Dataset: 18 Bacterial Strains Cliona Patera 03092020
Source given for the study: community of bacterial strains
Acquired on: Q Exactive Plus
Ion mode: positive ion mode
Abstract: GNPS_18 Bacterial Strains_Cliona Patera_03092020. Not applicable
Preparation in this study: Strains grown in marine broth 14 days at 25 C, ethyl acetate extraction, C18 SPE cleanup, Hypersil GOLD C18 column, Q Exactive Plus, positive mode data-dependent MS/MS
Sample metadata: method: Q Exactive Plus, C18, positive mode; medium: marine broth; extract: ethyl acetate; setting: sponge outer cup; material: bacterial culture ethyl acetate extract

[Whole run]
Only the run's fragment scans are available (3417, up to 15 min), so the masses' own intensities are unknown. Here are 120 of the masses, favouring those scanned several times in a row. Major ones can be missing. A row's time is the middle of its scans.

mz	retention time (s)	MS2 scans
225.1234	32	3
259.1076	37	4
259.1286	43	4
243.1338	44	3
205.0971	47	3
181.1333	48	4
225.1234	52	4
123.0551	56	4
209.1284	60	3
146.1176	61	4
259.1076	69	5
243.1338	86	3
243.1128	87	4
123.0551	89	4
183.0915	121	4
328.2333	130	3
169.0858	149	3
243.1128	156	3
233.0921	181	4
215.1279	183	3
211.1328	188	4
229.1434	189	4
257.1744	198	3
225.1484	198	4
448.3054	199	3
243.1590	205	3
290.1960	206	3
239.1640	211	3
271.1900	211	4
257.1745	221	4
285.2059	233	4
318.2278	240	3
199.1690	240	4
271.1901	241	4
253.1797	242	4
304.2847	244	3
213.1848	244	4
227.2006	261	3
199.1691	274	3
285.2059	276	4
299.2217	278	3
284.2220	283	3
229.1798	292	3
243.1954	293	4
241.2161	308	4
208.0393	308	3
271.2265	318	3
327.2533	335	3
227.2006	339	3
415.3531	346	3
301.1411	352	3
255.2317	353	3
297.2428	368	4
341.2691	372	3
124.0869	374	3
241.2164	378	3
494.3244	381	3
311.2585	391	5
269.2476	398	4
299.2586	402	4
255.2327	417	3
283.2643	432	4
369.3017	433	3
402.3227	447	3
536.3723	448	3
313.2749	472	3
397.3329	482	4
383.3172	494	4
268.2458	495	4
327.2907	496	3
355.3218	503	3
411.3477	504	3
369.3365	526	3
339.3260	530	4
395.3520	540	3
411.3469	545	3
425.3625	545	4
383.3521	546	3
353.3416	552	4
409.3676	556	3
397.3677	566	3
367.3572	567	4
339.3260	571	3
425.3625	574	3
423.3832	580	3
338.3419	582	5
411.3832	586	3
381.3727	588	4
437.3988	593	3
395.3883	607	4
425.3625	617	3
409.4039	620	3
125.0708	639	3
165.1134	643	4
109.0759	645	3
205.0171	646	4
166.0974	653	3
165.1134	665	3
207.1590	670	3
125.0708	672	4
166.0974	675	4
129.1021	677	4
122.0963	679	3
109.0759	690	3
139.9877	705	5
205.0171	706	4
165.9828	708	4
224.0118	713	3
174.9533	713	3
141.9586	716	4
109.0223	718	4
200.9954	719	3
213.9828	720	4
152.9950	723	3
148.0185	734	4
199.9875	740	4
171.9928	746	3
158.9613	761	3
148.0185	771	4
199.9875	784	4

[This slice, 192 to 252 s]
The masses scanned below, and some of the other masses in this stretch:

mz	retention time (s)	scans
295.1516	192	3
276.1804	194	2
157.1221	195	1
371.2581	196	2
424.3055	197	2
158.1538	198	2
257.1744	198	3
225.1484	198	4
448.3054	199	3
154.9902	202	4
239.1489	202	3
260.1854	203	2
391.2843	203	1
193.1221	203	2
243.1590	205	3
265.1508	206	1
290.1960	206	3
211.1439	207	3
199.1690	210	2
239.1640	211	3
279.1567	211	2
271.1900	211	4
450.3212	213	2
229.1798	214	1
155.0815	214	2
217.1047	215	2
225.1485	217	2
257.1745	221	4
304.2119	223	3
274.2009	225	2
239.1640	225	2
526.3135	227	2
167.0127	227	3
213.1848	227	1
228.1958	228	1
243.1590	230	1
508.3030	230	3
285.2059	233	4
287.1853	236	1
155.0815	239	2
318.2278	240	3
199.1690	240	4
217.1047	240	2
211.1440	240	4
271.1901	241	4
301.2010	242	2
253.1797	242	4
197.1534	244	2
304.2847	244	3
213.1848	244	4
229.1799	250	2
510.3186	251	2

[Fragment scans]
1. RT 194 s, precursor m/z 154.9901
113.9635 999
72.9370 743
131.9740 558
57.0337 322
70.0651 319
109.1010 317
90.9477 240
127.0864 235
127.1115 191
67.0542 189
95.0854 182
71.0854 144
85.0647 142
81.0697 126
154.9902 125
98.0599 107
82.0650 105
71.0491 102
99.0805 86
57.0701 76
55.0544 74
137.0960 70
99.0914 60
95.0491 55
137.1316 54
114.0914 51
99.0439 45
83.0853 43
Probably not a sample metabolite as such: iron adduct ion, FeC4H7N2O+.

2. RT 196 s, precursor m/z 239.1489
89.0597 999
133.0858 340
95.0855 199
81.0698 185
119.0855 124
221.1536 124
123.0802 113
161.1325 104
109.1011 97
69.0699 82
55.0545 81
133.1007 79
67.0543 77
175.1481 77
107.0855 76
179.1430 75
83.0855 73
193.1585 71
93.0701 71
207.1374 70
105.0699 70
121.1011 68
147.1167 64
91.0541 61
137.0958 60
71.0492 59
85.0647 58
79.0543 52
Ion C10H23O6+, likely [M+H]+ of C10H22O6; structure open.
Possible structures for C10H22O6 [M+H]+ (probability): pentaethylene glycol, OCCOCCOCCOCCOCCO 0.23; something else 0.77
Assigned peaks: 55.0545 = C4H7+; 67.0543 = C5H7+; 69.0699 = C5H9+; 71.0492 = C4H7O+; 79.0543 = C6H7+; 81.0698 = C6H9+; 83.0855 = C6H11+; 85.0647 = C5H9O+; 89.0597 = C4H9O2+; 91.0541 = C7H7+; 93.0701 = C7H9+; 95.0855 = C7H11+; 105.0699 = C8H9+; 107.0855 = C8H11+; 109.1011 = C8H13+; 119.0855 = C9H11+; 121.1011 = C9H13+; 123.0802 = C8H11O+; 133.0858 = C6H13O3+; 137.0958 = C9H13O+

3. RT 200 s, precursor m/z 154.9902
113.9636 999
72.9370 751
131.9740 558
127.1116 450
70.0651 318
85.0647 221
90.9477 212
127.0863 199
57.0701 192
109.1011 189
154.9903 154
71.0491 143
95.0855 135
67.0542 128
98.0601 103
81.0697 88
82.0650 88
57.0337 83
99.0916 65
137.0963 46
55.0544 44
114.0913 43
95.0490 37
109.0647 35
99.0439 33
Probably not a sample metabolite as such: iron adduct ion, FeC4H7N2O+.

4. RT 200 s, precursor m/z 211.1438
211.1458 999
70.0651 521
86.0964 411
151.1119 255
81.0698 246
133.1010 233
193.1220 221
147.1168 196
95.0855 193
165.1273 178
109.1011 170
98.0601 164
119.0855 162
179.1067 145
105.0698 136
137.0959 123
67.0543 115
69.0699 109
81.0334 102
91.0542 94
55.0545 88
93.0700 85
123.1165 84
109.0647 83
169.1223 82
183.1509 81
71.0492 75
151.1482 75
Small ions: 147.1168 C11H15+, 133.1010 C10H13+, 123.1165 C9H15+, 119.0855 C9H11+, 109.1011 C8H13+, 105.0698 C8H9+, 95.0855 C7H11+, 93.0700 C7H9+, 91.0542 C7H7+, 86.0964 C5H12N+, 81.0698 C6H9+, 70.0651 C4H8N+, 69.0699 C5H9+, 67.0543 C5H7+, 55.0545 C4H7+. Tentative formulas, best first: C11H19N2O2+ 0.36.

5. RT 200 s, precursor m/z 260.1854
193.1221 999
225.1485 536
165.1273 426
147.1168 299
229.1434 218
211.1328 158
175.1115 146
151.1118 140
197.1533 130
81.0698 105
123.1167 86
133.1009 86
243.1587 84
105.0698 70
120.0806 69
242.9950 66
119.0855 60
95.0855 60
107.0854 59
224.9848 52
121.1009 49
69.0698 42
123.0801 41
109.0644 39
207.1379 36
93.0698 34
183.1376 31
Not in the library, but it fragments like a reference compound (NC(CCCCCC(=O)O)CCCCC(=O)O) offset by +14.0157 = +CH2. 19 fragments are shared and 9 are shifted. That gives C13H25NO4 ([M+H]+). Treat the relationship as a lead only.
Assigned peaks: 69.0698 = C5H9+; 81.0698 = C6H9+; 93.0698 = C7H9+; 95.0855 = C7H11+; 105.0698 = C8H9+; 107.0854 = C8H11+; 109.0644 = C7H9O+; 119.0855 = C9H11+; 121.1009 = C9H13+; 123.0801 = C8H11O+; 123.1167 = C9H15+; 133.1009 = C10H13+; 147.1168 = C11H15+; 151.1118 = C10H15O+; 165.1273 = C11H17O+; 175.1115 = C12H15O+; 193.1221 = C12H17O2+; 207.1379 = C13H19O2+ (loss of 2 H2O + NH3); 211.1328 = C12H19O3+; 225.1485 = C13H21O3+ (loss of H2O + NH3); 229.1434 = C12H21O4+ (loss of CH5N); 243.1587 = C13H23O4+ (loss of NH3)

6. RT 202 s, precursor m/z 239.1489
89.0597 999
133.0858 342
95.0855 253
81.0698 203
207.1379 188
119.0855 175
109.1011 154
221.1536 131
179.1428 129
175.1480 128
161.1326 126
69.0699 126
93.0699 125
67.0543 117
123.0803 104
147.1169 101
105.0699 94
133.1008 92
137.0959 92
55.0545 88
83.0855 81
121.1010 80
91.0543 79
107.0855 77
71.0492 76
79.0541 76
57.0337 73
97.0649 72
Ion formula probably C10H23O6+. A better scan would help confirm this.
Possible structures for C10H22O6 [M+H]+ (probability): pentaethylene glycol, OCCOCCOCCOCCOCCO 0.29; 4-[2-[2-(2-hydroxyethoxy)ethoxy]ethoxy]butane-1,3-diol, OCCOCCOCCOCC(O)CCO 0.04; OCCOCC(COCCO)COCCO 0.03; something else 0.64
Assigned peaks: 55.0545 = C4H7+; 57.0337 = C3H5O+; 67.0543 = C5H7+; 69.0699 = C5H9+; 71.0492 = C4H7O+; 79.0541 = C6H7+; 81.0698 = C6H9+; 83.0855 = C6H11+; 89.0597 = C4H9O2+; 91.0543 = C7H7+; 93.0699 = C7H9+; 95.0855 = C7H11+; 97.0649 = C6H9O+; 105.0699 = C8H9+; 107.0855 = C8H11+; 109.1011 = C8H13+; 119.0855 = C9H11+; 121.1010 = C9H13+; 123.0803 = C8H11O+; 133.0858 = C6H13O3+; 137.0959 = C9H13O+

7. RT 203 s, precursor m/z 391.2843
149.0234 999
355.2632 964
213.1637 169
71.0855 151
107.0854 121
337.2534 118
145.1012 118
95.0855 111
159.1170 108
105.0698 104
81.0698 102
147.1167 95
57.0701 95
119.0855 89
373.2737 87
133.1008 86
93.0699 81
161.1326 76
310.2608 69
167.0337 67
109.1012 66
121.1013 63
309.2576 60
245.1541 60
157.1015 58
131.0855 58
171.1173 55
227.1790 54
[M+H]+ of C24H38O4; probably 12-Ketolithocholic acid, CC(CCC(=O)O)C1CCC2C3CCC4CC(O)CCC4(C)C3CC(=O)C12C or a near isomer. Class: Steroids and steroid derivatives.
Possible structures for C24H38O4 [M+H]+ (probability): 12-Ketolithocholic acid, CC(CCC(=O)O)C1CCC2C3CCC4CC(O)CCC4(C)C3CC(=O)C12C 0.28; 3beta-Hydroxy-11-oxo-5beta-cholan-24-oic Acid, CC(CCC(=O)O)C1CCC2C3CCC4CC(O)CCC4(C)C3C(=O)CC12C 0.12; 3alpha,7beta-Dihydroxy-5beta-chol-22-en-24-oic Acid, CC(C=CC(=O)O)C1CCC2C3C(O)CC4CC(O)CCC4(C)C3CCC12C 0.06; 7beta-Hydroxy-12-oxo-5beta-cholan-24-oic Acid, CC(CCC(=O)O)C1CCC2C3C(O)CC4CCCCC4(C)C3CC(=O)C12C 0.05; something else 0.49
Assigned peaks: 57.0701 = C4H9+; 71.0855 = C5H11+; 81.0698 = C6H9+; 93.0699 = C7H9+; 95.0855 = C7H11+; 105.0698 = C8H9+; 107.0854 = C8H11+; 109.1012 = C8H13+; 119.0855 = C9H11+; 121.1013 = C9H13+; 131.0855 = C10H11+; 133.1008 = C10H13+; 145.1012 = C11H13+; 147.1167 = C11H15+; 149.0234 = C8H5O3+; 157.1015 = C12H13+; 159.1170 = C12H15+; 161.1326 = C12H17+; 167.0337 = C8H7O4+; 171.1173 = C13H15+; 213.1637 = C16H21+; 227.1790 = C17H23+; 245.1541 = C16H21O2+; 309.2576 = C23H33+; 337.2534 = C24H33O+ (loss of 3 H2O); 355.2632 = C24H35O2+ (loss of 2 H2O); 373.2737 = C24H37O3+ (loss of H2O)

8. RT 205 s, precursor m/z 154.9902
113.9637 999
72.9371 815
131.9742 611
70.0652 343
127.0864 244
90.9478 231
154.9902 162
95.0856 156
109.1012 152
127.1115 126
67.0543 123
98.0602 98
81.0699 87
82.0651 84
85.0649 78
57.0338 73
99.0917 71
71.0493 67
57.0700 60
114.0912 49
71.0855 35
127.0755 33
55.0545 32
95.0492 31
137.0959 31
Probably not a sample metabolite as such: iron adduct ion, FeC4H7N2O+.

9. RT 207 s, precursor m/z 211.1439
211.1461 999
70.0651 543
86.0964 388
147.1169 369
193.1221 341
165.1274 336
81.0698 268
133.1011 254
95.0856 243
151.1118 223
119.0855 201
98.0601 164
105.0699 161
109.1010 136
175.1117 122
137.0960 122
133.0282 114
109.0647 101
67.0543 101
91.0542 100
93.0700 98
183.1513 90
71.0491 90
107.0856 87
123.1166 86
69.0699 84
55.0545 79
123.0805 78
Small ions: 147.1169 C11H15+, 133.1011 C10H13+, 123.1166 C9H15+, 119.0855 C9H11+, 109.1010 C8H13+, 107.0856 C8H11+, 105.0699 C8H9+, 95.0856 C7H11+, 93.0700 C7H9+, 91.0542 C7H7+, 86.0964 C5H12N+, 81.0698 C6H9+, 70.0651 C4H8N+, 69.0699 C5H9+, 67.0543 C5H7+, 55.0545 C4H7+. Tentative formulas, best first: C11H19N2O2+ 0.26.

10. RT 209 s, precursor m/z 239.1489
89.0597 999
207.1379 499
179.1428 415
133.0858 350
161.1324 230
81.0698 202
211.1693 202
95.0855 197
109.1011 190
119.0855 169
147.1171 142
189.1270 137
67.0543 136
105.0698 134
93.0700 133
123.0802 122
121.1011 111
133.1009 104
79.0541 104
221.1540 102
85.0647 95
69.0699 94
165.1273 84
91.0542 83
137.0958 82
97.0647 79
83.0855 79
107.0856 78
Ion formula probably C10H23O6+.
Possible structures for C10H22O6 [M+H]+ (probability): pentaethylene glycol, OCCOCCOCCOCCOCCO 0.23; 4-[2-[2-(2-hydroxyethoxy)ethoxy]ethoxy]butane-1,3-diol, OCCOCCOCCOCC(O)CCO 0.04; 6-[2-(2-hydroxyethoxy)ethoxy]hexane-1,4,5-triol, OCCCC(O)C(O)COCCOCCO 0.03; something else 0.70
Assigned peaks: 67.0543 = C5H7+; 69.0699 = C5H9+; 79.0541 = C6H7+; 81.0698 = C6H9+; 83.0855 = C6H11+; 85.0647 = C5H9O+; 89.0597 = C4H9O2+; 91.0542 = C7H7+; 93.0700 = C7H9+; 95.0855 = C7H11+; 97.0647 = C6H9O+; 105.0698 = C8H9+; 107.0856 = C8H11+; 109.1011 = C8H13+; 119.0855 = C9H11+; 121.1011 = C9H13+; 123.0802 = C8H11O+; 133.0858 = C6H13O3+; 137.0958 = C9H13O+

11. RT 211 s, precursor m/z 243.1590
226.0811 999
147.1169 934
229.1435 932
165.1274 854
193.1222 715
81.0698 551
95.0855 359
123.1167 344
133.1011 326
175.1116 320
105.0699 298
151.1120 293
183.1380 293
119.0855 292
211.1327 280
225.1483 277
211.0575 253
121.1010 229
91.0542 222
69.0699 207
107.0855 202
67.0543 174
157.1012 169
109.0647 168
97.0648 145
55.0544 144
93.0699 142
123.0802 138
Elutes with scan 5, and together they fit one molecule, C13H25NO4, as [M+H]+ there and [M+H-NH3]+ here. That would make the ion C13H23O4+.
Assigned peaks: 55.0544 = C4H7+; 67.0543 = C5H7+; 69.0699 = C5H9+; 81.0698 = C6H9+; 91.0542 = C7H7+; 93.0699 = C7H9+; 95.0855 = C7H11+; 97.0648 = C6H9O+; 105.0699 = C8H9+; 107.0855 = C8H11+; 109.0647 = C7H9O+; 119.0855 = C9H11+; 121.1010 = C9H13+; 123.0802 = C8H11O+; 123.1167 = C9H15+; 133.1011 = C10H13+; 147.1169 = C11H15+; 151.1120 = C10H15O+ (loss of C3H8O3); 157.1012 = C12H13+; 165.1274 = C11H17O+ (loss of C2H6O3); 175.1116 = C12H15O+; 183.1380 = C11H19O2+ (loss of C2H4O2); 193.1222 = C12H17O2+; 211.1327 = C12H19O3+ (loss of CH4O); 225.1483 = C13H21O3+ (loss of H2O); 229.1435 = C12H21O4+ (loss of CH2)

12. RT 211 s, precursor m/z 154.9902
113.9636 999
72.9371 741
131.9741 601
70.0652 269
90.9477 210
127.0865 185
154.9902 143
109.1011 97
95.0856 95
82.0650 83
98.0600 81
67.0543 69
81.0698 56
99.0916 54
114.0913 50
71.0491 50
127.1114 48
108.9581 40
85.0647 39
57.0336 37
Probably not a sample metabolite as such: iron adduct ion, FeC4H7N2O+.

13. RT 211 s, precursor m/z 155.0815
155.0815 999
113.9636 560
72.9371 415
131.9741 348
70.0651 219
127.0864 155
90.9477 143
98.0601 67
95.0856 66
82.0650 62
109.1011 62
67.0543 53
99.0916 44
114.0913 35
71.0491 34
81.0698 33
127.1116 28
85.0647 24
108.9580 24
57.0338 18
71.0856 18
The ion is C7H11N2O2+. Much of the strong signal is not assigned to this ion.

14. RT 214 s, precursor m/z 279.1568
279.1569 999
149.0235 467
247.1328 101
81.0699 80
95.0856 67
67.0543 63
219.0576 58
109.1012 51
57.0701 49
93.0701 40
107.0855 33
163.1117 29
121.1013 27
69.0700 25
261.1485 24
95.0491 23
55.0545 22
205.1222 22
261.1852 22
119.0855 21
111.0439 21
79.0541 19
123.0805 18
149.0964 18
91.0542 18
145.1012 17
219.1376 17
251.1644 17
Ion formula probably C14H24NaO4+.

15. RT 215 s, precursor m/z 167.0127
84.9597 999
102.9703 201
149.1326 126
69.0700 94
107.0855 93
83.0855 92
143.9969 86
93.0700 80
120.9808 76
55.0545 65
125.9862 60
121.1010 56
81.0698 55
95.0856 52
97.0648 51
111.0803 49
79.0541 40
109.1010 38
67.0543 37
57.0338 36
Probably not a sample metabolite as such: calcium adduct ion, CaC5H7N2O2+.

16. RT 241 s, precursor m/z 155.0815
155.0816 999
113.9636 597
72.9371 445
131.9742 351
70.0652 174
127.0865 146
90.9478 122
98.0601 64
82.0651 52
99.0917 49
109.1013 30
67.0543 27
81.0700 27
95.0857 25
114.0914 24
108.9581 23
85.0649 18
The ion is C7H11N2O2+. Much of the strong signal is not assigned to this ion.

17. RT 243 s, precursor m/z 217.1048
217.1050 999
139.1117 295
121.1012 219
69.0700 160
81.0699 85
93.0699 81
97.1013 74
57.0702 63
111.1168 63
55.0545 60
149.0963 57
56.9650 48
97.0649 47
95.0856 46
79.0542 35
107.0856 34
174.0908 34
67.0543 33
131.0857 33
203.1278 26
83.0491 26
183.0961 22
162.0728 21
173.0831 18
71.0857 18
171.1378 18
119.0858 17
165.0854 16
Small ions: 131.0857 C10H11+, 119.0858 C9H11+, 107.0856 C8H11+, 93.0699 C7H9+, 81.0699 C6H9+, 79.0542 C6H7+, 71.0857 C5H11+, 67.0543 C5H7+, 57.0702 C4H9+, 55.0545 C4H7+.

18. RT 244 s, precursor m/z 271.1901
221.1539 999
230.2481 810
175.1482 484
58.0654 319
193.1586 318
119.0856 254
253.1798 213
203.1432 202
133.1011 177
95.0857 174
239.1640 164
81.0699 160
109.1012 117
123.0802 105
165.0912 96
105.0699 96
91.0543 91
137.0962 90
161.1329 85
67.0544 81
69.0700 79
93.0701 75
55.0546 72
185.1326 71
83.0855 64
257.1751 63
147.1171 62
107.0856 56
Ion C15H27O4+, likely [M+H]+ of C15H26O4; structure open.
Assigned peaks: 55.0546 = C4H7+; 67.0544 = C5H7+; 69.0700 = C5H9+; 81.0699 = C6H9+; 83.0855 = C6H11+; 91.0543 = C7H7+; 93.0701 = C7H9+; 95.0857 = C7H11+; 105.0699 = C8H9+; 107.0856 = C8H11+; 109.1012 = C8H13+; 119.0856 = C9H11+; 123.0802 = C8H11O+; 133.1011 = C10H13+; 137.0962 = C9H13O+; 147.1171 = C11H15+; 161.1329 = C12H17+; 175.1482 = C13H19+; 185.1326 = C14H17+; 193.1586 = C13H21O+ (loss of C2H6O3); 203.1432 = C14H19O+; 221.1539 = C14H21O2+; 239.1640 = C14H23O3+ (loss of CH4O); 253.1798 = C15H25O3+ (loss of H2O); 257.1751 = C14H25O4+ (loss of CH2)

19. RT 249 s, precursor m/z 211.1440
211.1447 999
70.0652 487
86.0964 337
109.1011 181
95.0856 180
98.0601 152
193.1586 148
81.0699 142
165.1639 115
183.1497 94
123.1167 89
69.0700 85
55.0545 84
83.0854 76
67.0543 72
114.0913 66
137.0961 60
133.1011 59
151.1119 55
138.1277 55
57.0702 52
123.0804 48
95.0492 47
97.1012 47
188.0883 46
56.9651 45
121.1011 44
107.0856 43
[M+H]+ of C11H18N2O2; probably Cyclo(proline-leucine), CC(C)CC1NC(=O)C2CCCN2C1=O or a near isomer. Class: Carboxylic acids and derivatives.
Possible structures for C11H18N2O2 [M+H]+ (probability): Cyclo(proline-leucine), CC(C)CC1NC(=O)C2CCCN2C1=O 0.48; something else 0.52
Assigned peaks: 55.0545 = C4H7+; 57.0702 = C4H9+; 67.0543 = C5H7+; 69.0700 = C5H9+; 70.0652 = C4H8N+; 81.0699 = C6H9+; 83.0854 = C6H11+; 86.0964 = C5H12N+; 95.0492 = C6H7O+; 95.0856 = C7H11+; 97.1012 = C7H13+; 98.0601 = C5H8NO+; 107.0856 = C8H11+; 109.1011 = C8H13+; 114.0913 = C6H12NO+ (loss of C5H7NO); 121.1011 = C9H13+ (loss of C2H6N2O2); 123.0804 = C8H11O+ (loss of C3H8N2O); 123.1167 = C9H15+ (loss of C2H4N2O2); 133.1011 = C10H13+ (loss of CH6N2O2); 137.0961 = C9H13O+ (loss of C2H6N2O); 138.1277 = C9H16N+ (loss of C2H3NO2); 151.1119 = C10H15O+ (loss of CH4N2O); 183.1497 = C10H19N2O+ (loss of CO); 211.1447 = C11H19N2O2+ (precursor)

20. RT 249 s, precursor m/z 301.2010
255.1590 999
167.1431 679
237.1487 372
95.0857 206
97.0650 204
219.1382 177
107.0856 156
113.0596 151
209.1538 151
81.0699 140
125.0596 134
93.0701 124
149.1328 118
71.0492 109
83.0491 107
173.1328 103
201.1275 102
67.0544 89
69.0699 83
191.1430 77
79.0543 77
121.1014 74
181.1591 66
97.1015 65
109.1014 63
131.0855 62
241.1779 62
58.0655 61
Ion C16H29O5+, likely [M+H]+ of C16H28O5; structure open.
Assigned peaks: 67.0544 = C5H7+; 69.0699 = C5H9+; 71.0492 = C4H7O+; 79.0543 = C6H7+; 81.0699 = C6H9+; 83.0491 = C5H7O+; 93.0701 = C7H9+; 95.0857 = C7H11+; 97.0650 = C6H9O+; 97.1015 = C7H13+; 107.0856 = C8H11+; 109.1014 = C8H13+; 113.0596 = C6H9O2+; 121.1014 = C9H13+; 125.0596 = C7H9O2+; 131.0855 = C10H11+; 149.1328 = C11H17+; 167.1431 = C11H19O+; 173.1328 = C13H17+; 181.1591 = C12H21O+; 191.1430 = C13H19O+; 201.1275 = C14H17O+; 209.1538 = C13H21O2+ (loss of C3H8O3); 219.1382 = C14H19O2+; 237.1487 = C14H21O3+; 255.1590 = C14H23O4+ (loss of C2H6O)

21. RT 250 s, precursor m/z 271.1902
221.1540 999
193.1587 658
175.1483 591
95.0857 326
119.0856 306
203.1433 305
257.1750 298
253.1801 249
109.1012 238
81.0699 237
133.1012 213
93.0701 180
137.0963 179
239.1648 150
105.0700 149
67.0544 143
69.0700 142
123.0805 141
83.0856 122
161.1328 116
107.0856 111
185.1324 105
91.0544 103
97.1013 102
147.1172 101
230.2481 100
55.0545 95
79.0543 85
A weak lead: FA 14:2;O2 methyl ester, C15H26O4, [M+H]+.
Assigned peaks: 55.0545 = C4H7+; 67.0544 = C5H7+; 69.0700 = C5H9+; 79.0543 = C6H7+; 81.0699 = C6H9+; 83.0856 = C6H11+; 91.0544 = C7H7+; 93.0701 = C7H9+; 95.0857 = C7H11+; 97.1013 = C7H13+; 105.0700 = C8H9+; 107.0856 = C8H11+; 109.1012 = C8H13+; 119.0856 = C9H11+; 123.0805 = C8H11O+; 133.1012 = C10H13+; 137.0963 = C9H13O+; 147.1172 = C11H15+; 161.1328 = C12H17+; 175.1483 = C13H19+; 185.1324 = C14H17+; 193.1587 = C13H21O+ (loss of C2H6O3); 203.1433 = C14H19O+; 221.1540 = C14H21O2+; 239.1648 = C14H23O3+ (loss of CH4O); 253.1801 = C15H25O3+ (loss of H2O); 257.1750 = C14H25O4+ (loss of CH2)

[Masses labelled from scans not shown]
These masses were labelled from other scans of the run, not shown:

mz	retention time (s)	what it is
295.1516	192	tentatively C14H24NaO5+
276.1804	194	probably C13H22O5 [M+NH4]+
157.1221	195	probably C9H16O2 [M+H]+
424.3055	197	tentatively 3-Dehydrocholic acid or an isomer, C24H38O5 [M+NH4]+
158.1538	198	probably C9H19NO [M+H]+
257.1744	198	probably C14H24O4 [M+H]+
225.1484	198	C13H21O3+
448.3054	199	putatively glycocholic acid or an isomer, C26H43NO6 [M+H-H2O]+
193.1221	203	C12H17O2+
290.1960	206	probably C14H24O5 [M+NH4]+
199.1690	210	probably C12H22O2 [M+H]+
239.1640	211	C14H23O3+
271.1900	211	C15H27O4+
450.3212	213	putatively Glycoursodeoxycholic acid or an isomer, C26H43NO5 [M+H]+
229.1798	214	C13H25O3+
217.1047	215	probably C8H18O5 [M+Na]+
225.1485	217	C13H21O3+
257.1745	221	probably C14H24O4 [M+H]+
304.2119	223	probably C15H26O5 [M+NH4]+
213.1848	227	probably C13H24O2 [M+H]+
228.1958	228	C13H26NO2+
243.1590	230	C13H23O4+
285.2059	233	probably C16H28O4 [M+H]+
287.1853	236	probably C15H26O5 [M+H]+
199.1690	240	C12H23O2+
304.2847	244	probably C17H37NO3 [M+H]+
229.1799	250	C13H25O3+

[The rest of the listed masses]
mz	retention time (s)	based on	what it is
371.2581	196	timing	probably [M+H-2H2O]+ of the molecule that gives 424.3055 (tentatively 3-Dehydrocholic acid or an isomer)
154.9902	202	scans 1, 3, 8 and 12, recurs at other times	probably an iron adduct ion (perhaps background, or a peak's tail)
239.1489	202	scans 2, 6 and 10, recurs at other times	probably C10H22O6 [M+H]+ (perhaps background, or a peak's tail)
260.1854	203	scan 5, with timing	probably [M+NH4]+ of the molecule that gives 243.1590 (C13H22O4)
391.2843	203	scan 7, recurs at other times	likely 12-Ketolithocholic acid or an isomer, C24H38O4 [M+H]+ (perhaps background, or a peak's tail)
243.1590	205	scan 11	probably C13H22O4 [M+H]+
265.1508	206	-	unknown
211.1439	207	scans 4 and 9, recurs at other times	unknown (perhaps background, or a peak's tail)
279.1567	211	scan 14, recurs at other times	tentatively C14H24NaO4+ (perhaps background, or a peak's tail)
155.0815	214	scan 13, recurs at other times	probably C7H11N2O2+ (the spectrum may be mixed) (perhaps background, or a peak's tail)
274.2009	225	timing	probably [M+NH4]+ of the molecule that gives 257.1745 (C14H24O4)
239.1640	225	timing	probably [M+H-H2O]+ of the molecule that gives 257.1745 (C14H24O4)
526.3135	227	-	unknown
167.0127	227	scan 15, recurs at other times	probably a calcium adduct ion (perhaps background, or a peak's tail)
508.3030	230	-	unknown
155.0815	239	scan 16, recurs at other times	probably C7H11N2O2+ (the spectrum may be mixed) (perhaps background, or a peak's tail)
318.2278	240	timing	probably [M+NH4]+ of the molecule that gives 301.2010 (C16H28O5)
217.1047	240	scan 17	unknown
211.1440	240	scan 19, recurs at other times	likely Cyclo(proline-leucine) or an isomer, C11H18N2O2 [M+H]+ (perhaps background, or a peak's tail)
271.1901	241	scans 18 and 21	tentatively FA 14:2;O2 methyl ester, C15H26O4 [M+H]+
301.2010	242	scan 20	probably C16H28O5 [M+H]+
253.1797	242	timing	probably [M+H-H2O]+ of the molecule that gives 271.1901 (tentatively FA 14:2;O2 methyl ester)
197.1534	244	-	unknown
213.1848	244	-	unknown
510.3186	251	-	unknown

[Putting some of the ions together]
- At 197 s, 2 masses probably come from one molecule, tentatively 3-Dehydrocholic acid or an isomer (C24H38O5): 424.3055 [M+NH4]+ and 371.2581 [M+H-2H2O]+.
- At 205 s, 2 masses probably come from one molecule, C13H22O4: 243.1590 [M+H]+ and 260.1854 [M+NH4]+.
- At 221 s, 3 masses probably come from one molecule, C14H24O4: 257.1745 [M+H]+, 274.2009 [M+NH4]+ and 239.1640 [M+H-H2O]+.
- At 241 s, 2 masses probably come from one molecule, tentatively FA 14:2;O2 methyl ester (C15H26O4): 271.1901 [M+H]+ and 253.1797 [M+H-H2O]+.
- At 242 s, 2 masses probably come from one molecule, C16H28O5: 301.2010 [M+H]+ and 318.2278 [M+NH4]+.